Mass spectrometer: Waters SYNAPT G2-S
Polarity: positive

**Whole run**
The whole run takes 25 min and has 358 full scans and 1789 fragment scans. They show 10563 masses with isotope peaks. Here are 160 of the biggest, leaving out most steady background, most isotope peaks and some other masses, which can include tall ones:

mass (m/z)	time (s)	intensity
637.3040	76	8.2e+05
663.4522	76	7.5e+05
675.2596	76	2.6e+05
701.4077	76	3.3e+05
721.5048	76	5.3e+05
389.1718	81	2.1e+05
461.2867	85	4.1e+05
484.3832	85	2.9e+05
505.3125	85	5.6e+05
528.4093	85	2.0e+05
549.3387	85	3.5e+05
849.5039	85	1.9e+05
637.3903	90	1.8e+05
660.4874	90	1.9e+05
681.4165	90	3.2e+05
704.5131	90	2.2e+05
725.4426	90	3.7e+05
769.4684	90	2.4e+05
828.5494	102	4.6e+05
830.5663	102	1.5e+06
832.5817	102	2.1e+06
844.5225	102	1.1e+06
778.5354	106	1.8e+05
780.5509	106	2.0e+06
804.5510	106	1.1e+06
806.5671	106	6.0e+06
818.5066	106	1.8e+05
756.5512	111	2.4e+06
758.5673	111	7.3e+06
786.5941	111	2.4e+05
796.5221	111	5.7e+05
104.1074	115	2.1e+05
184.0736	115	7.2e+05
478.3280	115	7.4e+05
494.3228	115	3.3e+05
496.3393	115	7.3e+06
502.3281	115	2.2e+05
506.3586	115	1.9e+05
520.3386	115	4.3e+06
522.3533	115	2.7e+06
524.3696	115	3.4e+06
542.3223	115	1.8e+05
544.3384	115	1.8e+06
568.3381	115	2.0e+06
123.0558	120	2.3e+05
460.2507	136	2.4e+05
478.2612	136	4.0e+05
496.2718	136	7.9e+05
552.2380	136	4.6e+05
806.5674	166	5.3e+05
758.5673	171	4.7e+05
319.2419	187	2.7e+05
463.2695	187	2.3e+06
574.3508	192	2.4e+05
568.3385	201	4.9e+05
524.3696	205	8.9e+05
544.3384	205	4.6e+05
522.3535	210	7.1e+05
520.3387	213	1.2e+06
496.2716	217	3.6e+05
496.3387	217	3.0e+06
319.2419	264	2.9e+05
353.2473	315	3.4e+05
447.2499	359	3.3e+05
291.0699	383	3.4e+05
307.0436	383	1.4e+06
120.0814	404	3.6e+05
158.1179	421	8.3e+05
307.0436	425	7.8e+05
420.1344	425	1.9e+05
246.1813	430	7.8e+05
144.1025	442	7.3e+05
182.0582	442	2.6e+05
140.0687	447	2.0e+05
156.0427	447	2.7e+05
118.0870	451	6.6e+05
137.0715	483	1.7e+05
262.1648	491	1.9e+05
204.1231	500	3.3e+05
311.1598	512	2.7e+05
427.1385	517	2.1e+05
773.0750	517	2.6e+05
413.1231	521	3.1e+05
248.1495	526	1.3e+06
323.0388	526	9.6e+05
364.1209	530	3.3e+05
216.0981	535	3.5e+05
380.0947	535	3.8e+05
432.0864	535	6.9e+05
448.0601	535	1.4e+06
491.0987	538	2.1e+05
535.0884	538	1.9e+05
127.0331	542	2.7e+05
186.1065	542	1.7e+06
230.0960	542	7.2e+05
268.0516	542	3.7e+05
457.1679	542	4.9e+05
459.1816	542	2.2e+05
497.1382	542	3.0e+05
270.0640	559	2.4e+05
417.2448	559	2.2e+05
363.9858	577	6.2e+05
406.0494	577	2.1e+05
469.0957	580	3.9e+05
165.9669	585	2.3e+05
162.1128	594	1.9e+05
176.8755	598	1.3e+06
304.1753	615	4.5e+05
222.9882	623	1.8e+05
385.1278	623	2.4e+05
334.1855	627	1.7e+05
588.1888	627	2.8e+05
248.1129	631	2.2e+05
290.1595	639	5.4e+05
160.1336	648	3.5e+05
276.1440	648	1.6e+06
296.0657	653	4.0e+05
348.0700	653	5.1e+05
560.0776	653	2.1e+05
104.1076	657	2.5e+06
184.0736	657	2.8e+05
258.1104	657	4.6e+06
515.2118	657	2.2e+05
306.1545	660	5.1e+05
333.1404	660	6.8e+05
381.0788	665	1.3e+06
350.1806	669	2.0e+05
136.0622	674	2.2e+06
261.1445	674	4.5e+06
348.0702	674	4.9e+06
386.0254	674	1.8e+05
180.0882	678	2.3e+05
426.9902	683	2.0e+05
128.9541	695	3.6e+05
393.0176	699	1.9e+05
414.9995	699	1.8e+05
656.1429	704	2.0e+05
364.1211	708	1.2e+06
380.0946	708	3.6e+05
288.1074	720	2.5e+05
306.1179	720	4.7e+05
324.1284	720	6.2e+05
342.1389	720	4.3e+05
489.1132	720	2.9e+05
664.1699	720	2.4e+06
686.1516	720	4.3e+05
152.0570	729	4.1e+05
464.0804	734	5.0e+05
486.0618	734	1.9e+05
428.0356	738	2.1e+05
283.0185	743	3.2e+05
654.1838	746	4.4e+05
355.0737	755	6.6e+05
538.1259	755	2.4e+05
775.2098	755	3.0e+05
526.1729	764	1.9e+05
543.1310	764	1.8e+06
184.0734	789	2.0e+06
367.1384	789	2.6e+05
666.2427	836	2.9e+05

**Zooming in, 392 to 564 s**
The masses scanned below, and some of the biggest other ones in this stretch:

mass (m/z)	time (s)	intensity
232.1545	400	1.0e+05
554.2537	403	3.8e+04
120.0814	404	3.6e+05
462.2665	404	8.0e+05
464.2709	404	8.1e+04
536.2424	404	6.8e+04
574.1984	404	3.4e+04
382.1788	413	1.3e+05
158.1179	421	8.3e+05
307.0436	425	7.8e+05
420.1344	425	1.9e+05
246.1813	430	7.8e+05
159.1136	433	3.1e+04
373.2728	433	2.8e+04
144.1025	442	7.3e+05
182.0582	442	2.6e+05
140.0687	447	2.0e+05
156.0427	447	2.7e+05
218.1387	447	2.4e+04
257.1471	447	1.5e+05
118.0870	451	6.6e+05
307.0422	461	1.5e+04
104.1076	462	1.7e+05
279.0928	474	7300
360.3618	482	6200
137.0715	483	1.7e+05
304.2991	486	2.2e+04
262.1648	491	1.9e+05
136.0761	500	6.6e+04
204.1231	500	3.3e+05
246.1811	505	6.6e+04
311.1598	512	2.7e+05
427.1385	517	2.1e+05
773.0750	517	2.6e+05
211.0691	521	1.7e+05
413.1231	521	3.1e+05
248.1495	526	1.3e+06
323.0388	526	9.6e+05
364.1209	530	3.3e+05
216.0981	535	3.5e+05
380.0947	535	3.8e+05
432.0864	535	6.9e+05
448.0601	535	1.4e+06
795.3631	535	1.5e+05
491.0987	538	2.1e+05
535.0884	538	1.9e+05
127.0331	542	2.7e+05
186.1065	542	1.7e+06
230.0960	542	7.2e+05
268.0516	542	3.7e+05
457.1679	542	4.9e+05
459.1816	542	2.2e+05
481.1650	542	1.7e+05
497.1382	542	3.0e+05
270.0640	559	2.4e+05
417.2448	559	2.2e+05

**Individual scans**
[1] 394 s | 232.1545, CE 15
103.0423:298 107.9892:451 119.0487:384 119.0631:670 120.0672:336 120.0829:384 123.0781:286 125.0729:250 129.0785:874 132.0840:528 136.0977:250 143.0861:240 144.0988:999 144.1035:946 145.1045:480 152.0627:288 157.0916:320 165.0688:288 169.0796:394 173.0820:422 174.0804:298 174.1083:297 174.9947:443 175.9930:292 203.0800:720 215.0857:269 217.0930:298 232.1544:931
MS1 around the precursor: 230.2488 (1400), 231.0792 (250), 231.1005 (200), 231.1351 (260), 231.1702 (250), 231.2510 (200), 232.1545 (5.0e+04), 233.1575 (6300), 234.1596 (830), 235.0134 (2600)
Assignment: Tentative composition C11H22NO4+. A better scan would help confirm this. Some main peaks are unassigned, so the spectrum may be mixed.

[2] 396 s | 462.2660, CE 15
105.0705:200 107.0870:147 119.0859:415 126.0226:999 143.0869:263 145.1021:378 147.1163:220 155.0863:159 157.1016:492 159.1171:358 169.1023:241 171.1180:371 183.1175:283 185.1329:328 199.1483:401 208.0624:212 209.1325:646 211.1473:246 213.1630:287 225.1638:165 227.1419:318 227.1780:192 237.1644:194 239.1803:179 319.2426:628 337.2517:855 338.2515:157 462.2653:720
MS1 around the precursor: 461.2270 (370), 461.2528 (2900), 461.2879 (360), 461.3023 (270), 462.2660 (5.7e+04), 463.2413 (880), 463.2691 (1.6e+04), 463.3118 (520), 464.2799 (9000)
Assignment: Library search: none. Formula: undetermined. Small ions: 171.1180 C13H15+, 169.1023 C13H13+, 159.1171 C12H15+, 157.1016 C12H13+, 155.0863 C12H11+, 145.1021 C11H13+, 119.0859 C9H11+, 105.0705 C8H9+.

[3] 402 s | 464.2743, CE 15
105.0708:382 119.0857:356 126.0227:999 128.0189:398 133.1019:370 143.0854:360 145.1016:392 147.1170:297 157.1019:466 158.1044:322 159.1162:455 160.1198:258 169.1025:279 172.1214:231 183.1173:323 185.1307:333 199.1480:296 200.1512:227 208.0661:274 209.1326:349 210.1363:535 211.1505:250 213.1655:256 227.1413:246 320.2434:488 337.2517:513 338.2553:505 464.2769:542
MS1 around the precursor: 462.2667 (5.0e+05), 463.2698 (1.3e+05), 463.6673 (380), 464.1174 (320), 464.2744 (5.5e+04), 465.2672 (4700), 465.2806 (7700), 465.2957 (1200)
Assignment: Tentative composition C26H40NO4S+. The selected precursor is its M+2 isotope peak.

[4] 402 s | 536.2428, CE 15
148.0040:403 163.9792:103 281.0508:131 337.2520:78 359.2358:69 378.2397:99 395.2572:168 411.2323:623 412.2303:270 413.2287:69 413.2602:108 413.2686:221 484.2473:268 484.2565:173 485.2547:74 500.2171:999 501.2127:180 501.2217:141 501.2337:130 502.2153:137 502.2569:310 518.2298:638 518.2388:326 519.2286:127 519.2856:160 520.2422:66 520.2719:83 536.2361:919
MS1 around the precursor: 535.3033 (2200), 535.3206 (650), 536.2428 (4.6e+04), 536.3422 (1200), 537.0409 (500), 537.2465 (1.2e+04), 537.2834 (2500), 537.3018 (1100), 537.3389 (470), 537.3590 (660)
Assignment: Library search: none. Formula: undetermined. Neutral losses: H2S to 502.2569.

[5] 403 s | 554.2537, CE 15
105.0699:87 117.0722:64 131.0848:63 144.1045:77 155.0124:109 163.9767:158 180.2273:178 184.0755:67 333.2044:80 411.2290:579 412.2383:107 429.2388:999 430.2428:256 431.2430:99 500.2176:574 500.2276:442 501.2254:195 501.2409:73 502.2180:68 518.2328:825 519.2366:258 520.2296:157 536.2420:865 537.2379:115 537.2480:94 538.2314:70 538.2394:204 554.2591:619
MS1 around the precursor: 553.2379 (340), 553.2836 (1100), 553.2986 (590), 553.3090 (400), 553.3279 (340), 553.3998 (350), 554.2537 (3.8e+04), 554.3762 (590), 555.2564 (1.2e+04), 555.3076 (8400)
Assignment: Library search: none. Formula: undetermined. Small ions: 105.0699 C8H9+.

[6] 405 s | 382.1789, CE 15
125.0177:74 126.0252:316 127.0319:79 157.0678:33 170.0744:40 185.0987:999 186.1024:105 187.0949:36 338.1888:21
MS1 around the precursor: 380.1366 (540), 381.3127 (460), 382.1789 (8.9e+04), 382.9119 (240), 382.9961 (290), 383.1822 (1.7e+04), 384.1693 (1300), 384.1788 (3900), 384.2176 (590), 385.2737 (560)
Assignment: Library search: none. Tentative formulas, best first: C18H28N3O4S+ 0.70. Top candidate: [M+H]+ of C18H27N3O4S. Under C18H28N3O4S+: fragments: 170.0744 C7H12N3S+, 127.0319 C5H7N2S+, 125.0177 C5H5N2S+.

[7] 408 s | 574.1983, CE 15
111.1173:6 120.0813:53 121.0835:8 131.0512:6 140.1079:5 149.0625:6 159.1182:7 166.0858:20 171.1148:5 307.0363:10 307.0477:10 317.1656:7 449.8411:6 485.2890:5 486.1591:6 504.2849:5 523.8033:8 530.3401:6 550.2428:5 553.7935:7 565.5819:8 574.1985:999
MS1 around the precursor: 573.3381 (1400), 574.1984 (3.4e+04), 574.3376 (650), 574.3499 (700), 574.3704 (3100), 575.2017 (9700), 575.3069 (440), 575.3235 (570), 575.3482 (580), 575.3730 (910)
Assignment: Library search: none. Formula: undetermined. Small ions: 140.1079 C8H14NO+, 120.0813 C8H10N+, 111.1173 C8H15+.

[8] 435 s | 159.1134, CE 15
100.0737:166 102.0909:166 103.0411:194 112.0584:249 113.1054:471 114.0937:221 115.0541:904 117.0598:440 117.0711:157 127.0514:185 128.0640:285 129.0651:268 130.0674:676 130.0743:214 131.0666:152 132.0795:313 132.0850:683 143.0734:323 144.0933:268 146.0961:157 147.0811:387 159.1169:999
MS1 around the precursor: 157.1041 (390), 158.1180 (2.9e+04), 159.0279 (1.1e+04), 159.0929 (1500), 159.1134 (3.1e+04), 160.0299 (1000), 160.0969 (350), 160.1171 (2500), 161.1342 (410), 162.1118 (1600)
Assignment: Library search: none. Formula: undetermined. Neutral losses: CH3NO to 114.0937.

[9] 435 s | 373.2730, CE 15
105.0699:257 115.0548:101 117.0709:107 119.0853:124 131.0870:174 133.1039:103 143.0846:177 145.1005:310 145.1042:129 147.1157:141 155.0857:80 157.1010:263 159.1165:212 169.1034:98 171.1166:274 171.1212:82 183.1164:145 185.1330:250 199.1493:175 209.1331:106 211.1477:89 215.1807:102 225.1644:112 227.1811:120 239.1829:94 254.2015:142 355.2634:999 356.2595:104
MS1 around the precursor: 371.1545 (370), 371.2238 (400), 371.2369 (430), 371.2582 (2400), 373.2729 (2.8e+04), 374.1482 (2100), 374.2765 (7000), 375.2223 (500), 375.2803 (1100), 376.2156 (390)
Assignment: [M+H-2H2O]+ of C24H40O5: cholic acid, CC(CCC(=O)O)C1CCC2C3C(O)CC4CC(O)CCC4(C)C3CC(O)C12C, or an isomer much like it. Class: Steroids and steroid derivatives.
Fragment ions:
- 105.0699: C8H9+
- 115.0548: C9H7+
- 117.0709: C9H9+
- 119.0853: C9H11+
- 155.0857: C12H11+
- 157.1010: C12H13+
- 159.1165: C12H15+
- 171.1166: C13H15+
- 183.1164: C14H15+
- 185.1330: C14H17+
- 199.1493: C15H19+
- 215.1807: C16H23+
- 225.1644: C17H21+
- 355.2634: C24H35O2+ loss of H2O
Ranked candidates for C24H40O5 [M+H-2H2O]+:
- 48% cholic acid, CC(CCC(=O)O)C1CCC2C3C(O)CC4CC(O)CCC4(C)C3CC(O)C12C
- 5% CC(CCC(=O)O)C1CC2C3C(O)CC4CC(O)CCC4(C)C3CC(O)C2(C)C1
- 5% 3alpha,12alpha,15alpha-Trihydroxy-5beta-cholan-24-oic Acid, CC(CCC(=O)O)C1CC(O)C2C3CCC4CC(O)CCC4(C)C3CC(O)C12C
- 4% Cygnocholic acid, CC(CCC(=O)O)C1CC(O)C2C3C(O)CC4CC(O)CCC4(C)C3CCC12C
- 4% avicholic acid, CC(CCC(=O)O)C1C(O)CC2C3C(O)CC4CC(O)CCC4(C)C3CCC21C
- 34% other

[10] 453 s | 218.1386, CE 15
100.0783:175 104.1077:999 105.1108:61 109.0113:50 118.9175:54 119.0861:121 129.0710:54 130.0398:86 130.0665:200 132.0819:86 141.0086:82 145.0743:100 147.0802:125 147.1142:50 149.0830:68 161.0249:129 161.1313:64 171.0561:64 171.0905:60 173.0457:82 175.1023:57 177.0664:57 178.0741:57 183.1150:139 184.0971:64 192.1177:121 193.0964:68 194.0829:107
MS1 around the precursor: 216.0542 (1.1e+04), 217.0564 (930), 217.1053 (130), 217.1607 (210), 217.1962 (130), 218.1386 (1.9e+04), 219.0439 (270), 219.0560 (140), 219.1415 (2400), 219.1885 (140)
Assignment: Tentative composition C10H20NO4+.
Fragment ions:
- 104.1077: C5H14NO+
- 119.0861: C9H11+
- 129.0710: C10H9+
- 130.0665: C9H8N+
- 132.0819: C9H10N+
- 147.0802: C10H11O+
- 184.0971: C9H14NO3+

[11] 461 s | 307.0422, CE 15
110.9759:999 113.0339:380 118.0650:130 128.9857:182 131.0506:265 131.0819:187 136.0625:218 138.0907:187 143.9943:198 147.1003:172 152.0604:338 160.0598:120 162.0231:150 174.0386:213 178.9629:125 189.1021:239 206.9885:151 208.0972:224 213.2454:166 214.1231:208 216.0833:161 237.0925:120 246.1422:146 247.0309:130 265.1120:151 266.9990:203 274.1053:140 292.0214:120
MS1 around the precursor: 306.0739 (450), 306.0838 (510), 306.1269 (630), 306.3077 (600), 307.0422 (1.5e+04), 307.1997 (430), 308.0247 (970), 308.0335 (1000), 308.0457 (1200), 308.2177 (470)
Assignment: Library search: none. Formula: undetermined. Small ions: 131.0819 C5H11N2O2+.

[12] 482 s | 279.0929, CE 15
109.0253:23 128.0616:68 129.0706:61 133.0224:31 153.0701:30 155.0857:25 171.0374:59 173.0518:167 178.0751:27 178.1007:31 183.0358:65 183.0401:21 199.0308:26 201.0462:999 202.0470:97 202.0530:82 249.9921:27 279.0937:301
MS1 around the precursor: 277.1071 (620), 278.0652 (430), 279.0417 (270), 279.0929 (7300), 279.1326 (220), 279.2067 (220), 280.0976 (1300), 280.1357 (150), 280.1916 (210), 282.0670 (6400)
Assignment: [M+H]+ of C18H15OP; best candidate, uncertain: Triphenylphosphine oxide, O=P(c1ccccc1)(c1ccccc1)c1ccccc1. Class: Benzene and substituted derivatives. A better scan would help confirm this.
Fragment ions:
- 201.0462: C12H10OP+ loss of C6H6
- 279.0937: C18H16OP+ (precursor)
Ranked candidates for C18H15OP [M+H]+:
- 70% Triphenylphosphine oxide, O=P(c1ccccc1)(c1ccccc1)c1ccccc1
- 30% other

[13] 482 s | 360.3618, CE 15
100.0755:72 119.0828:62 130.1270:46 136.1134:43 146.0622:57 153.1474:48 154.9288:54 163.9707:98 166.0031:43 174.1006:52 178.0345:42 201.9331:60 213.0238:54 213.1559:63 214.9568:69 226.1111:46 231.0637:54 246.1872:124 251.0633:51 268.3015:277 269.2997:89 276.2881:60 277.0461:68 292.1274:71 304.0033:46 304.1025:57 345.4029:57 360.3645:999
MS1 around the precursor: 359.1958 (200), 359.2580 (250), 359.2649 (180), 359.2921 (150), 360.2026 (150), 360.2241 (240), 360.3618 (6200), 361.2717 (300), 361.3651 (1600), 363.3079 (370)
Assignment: Tentatively Cetalkonium, CCCCCCCCCCCCCCCC[N+](C)(C)Cc1ccccc1 or a related isomer (C25H46N, [M]+).

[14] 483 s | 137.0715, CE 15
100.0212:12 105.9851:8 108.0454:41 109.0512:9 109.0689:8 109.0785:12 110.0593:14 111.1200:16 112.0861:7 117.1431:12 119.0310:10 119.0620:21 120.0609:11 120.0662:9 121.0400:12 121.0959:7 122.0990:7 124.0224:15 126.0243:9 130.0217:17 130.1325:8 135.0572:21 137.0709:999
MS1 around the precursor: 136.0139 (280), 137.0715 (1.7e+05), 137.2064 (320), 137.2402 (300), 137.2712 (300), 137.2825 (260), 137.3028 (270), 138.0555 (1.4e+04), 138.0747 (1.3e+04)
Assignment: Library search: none. Formula: undetermined. Neutral losses: H2O to 119.0620. Small ions: 108.0454 C6H6NO+.

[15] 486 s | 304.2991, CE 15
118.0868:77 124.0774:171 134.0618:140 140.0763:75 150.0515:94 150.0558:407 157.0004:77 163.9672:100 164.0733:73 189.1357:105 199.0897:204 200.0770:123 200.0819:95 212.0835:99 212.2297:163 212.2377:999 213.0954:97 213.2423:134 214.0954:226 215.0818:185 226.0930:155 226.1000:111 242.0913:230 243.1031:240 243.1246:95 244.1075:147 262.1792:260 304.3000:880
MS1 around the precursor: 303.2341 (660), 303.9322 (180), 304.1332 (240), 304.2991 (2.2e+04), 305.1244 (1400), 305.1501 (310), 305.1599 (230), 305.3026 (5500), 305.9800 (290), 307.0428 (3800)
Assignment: Tentatively Benzododecinium, CCCCCCCCCCCC[N+](C)(C)Cc1ccccc1 or a related isomer (C21H38N, [M]+). Some main peaks are unassigned, so the spectrum may be mixed.

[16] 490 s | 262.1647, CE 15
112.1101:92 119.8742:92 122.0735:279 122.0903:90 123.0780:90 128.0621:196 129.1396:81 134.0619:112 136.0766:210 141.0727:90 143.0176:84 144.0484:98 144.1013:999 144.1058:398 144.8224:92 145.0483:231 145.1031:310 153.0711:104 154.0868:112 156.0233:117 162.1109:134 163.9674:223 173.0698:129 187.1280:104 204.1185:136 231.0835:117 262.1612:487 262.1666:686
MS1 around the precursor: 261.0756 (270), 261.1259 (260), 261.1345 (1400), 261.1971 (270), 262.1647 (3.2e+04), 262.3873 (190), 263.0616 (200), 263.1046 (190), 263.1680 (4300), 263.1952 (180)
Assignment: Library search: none. Formula: undetermined. Small ions: 129.1396 C7H17N2+.

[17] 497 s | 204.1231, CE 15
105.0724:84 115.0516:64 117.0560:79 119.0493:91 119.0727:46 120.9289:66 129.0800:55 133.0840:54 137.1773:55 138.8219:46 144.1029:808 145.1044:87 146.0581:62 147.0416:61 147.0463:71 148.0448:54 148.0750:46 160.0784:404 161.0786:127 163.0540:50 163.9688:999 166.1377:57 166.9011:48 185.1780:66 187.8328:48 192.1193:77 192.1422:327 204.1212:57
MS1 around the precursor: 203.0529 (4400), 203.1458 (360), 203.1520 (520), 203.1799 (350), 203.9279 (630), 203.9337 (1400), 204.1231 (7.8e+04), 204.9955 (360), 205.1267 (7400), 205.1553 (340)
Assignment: Tentative composition C9H18NO4+. A better scan would help confirm this. Some main peaks are unassigned, so the spectrum may be mixed.

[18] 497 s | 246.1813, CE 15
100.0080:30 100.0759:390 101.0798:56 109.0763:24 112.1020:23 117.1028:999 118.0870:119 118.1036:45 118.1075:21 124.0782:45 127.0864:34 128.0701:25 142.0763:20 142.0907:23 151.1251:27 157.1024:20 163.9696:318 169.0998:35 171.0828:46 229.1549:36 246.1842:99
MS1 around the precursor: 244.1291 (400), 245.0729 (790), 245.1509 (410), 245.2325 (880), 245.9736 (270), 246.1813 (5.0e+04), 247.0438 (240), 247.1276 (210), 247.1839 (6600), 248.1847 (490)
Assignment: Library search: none. Formula: undetermined. Small ions: 118.0870 C5H12NO2+, 117.1028 C5H13N2O+, 100.0759 C5H10NO+.

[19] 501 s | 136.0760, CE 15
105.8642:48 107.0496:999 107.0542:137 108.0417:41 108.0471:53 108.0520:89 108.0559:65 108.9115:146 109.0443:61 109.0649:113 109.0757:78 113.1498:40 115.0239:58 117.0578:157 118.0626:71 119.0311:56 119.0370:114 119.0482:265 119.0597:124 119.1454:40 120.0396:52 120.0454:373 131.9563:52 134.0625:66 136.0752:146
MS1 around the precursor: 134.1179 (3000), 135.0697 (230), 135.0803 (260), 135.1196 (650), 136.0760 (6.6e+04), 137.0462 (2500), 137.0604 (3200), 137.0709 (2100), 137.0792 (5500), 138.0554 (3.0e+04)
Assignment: Tentative composition C8H10NO+. A better scan would help confirm this.
Fragment ions:
- 107.0496: C7H7O+ loss of CH3N
- 109.0649: C7H9O+ loss of HCN
- 117.0578: C8H7N+•
- 120.0454: C7H6NO+ loss of CH4
- 136.0752: C8H10NO+ (precursor)

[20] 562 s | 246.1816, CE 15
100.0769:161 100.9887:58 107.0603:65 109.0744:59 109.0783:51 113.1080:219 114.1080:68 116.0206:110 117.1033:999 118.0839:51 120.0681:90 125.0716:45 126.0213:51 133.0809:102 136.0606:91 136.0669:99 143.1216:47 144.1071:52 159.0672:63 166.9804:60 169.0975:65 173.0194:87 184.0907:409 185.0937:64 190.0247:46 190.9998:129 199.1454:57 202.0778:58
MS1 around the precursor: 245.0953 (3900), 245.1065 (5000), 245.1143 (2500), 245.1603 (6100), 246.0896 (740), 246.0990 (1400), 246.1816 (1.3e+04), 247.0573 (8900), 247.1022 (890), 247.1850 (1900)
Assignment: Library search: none. Formula: undetermined. Small ions: 117.1033 C5H13N2O+, 113.1080 C6H13N2+.

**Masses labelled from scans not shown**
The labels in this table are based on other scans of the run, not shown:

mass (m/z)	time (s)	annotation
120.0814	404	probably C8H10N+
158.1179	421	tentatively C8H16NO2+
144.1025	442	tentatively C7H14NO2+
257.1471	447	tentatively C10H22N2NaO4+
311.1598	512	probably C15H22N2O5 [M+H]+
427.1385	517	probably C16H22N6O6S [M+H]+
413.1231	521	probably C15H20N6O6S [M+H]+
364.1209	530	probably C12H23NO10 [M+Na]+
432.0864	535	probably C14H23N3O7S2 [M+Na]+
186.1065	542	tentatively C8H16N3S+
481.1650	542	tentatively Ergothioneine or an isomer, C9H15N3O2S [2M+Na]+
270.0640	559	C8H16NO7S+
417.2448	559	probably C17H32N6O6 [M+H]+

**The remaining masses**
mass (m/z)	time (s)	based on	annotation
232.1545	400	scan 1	tentatively C11H22NO4+ (the spectrum may be mixed)
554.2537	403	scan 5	unassigned
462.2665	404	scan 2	unassigned
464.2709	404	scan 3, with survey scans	probably an isotope peak of 462.2665
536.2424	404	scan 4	unassigned
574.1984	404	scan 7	unassigned
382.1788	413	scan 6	unassigned
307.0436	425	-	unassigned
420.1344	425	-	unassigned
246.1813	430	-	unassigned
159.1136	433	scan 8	unassigned
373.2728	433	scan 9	cholic acid or an isomer, C24H40O5 [M+H-2H2O]+
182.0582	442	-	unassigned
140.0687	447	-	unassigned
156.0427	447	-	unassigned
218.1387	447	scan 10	tentatively C10H20NO4+
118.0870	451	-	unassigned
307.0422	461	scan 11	unassigned
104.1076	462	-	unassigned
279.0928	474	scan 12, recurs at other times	tentatively Triphenylphosphine oxide, C18H15OP [M+H]+, usually a lab contaminant (perhaps background, or a peak's tail)
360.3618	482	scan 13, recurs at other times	tentatively Cetalkonium or an isomer, C25H46N [M]+, usually a lab contaminant (perhaps background, or a peak's tail)
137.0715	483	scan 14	unassigned
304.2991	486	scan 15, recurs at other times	tentatively Benzododecinium or an isomer, C21H38N [M]+ (the spectrum may be mixed), usually a lab contaminant (perhaps background, or a peak's tail)
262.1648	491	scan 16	unassigned
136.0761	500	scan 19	tentatively C8H10NO+
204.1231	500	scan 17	tentatively C9H18NO4+ (the spectrum may be mixed)
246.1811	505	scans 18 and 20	unassigned
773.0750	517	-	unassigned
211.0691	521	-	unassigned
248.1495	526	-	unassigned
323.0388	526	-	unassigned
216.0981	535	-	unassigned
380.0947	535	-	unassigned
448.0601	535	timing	probably [M+K]+ of the molecule that gives 432.0864 (C14H23N3O7S2)
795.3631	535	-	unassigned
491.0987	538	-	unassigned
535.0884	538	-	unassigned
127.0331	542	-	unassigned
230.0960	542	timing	probably [M+H]+ of the molecule that gives 481.1650 (tentatively Ergothioneine or an isomer)
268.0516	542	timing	probably [M+K]+ of the molecule that gives 481.1650 (tentatively Ergothioneine or an isomer)
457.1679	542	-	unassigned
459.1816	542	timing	probably [2M+H]+ of the molecule that gives 481.1650 (tentatively Ergothioneine or an isomer)
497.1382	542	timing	probably [2M+K]+ of the molecule that gives 481.1650 (tentatively Ergothioneine or an isomer)

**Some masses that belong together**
- At 535 s, 2 masses probably come from one molecule, C14H23N3O7S2: 432.0864 [M+Na]+ and 448.0601 [M+K]+.
- At 542 s, 5 masses probably come from one molecule, tentatively Ergothioneine or an isomer (C9H15N3O2S): 481.1650 [2M+Na]+, 230.0960 [M+H]+, 268.0516 [M+K]+, 459.1816 [2M+H]+ and 497.1382 [2M+K]+.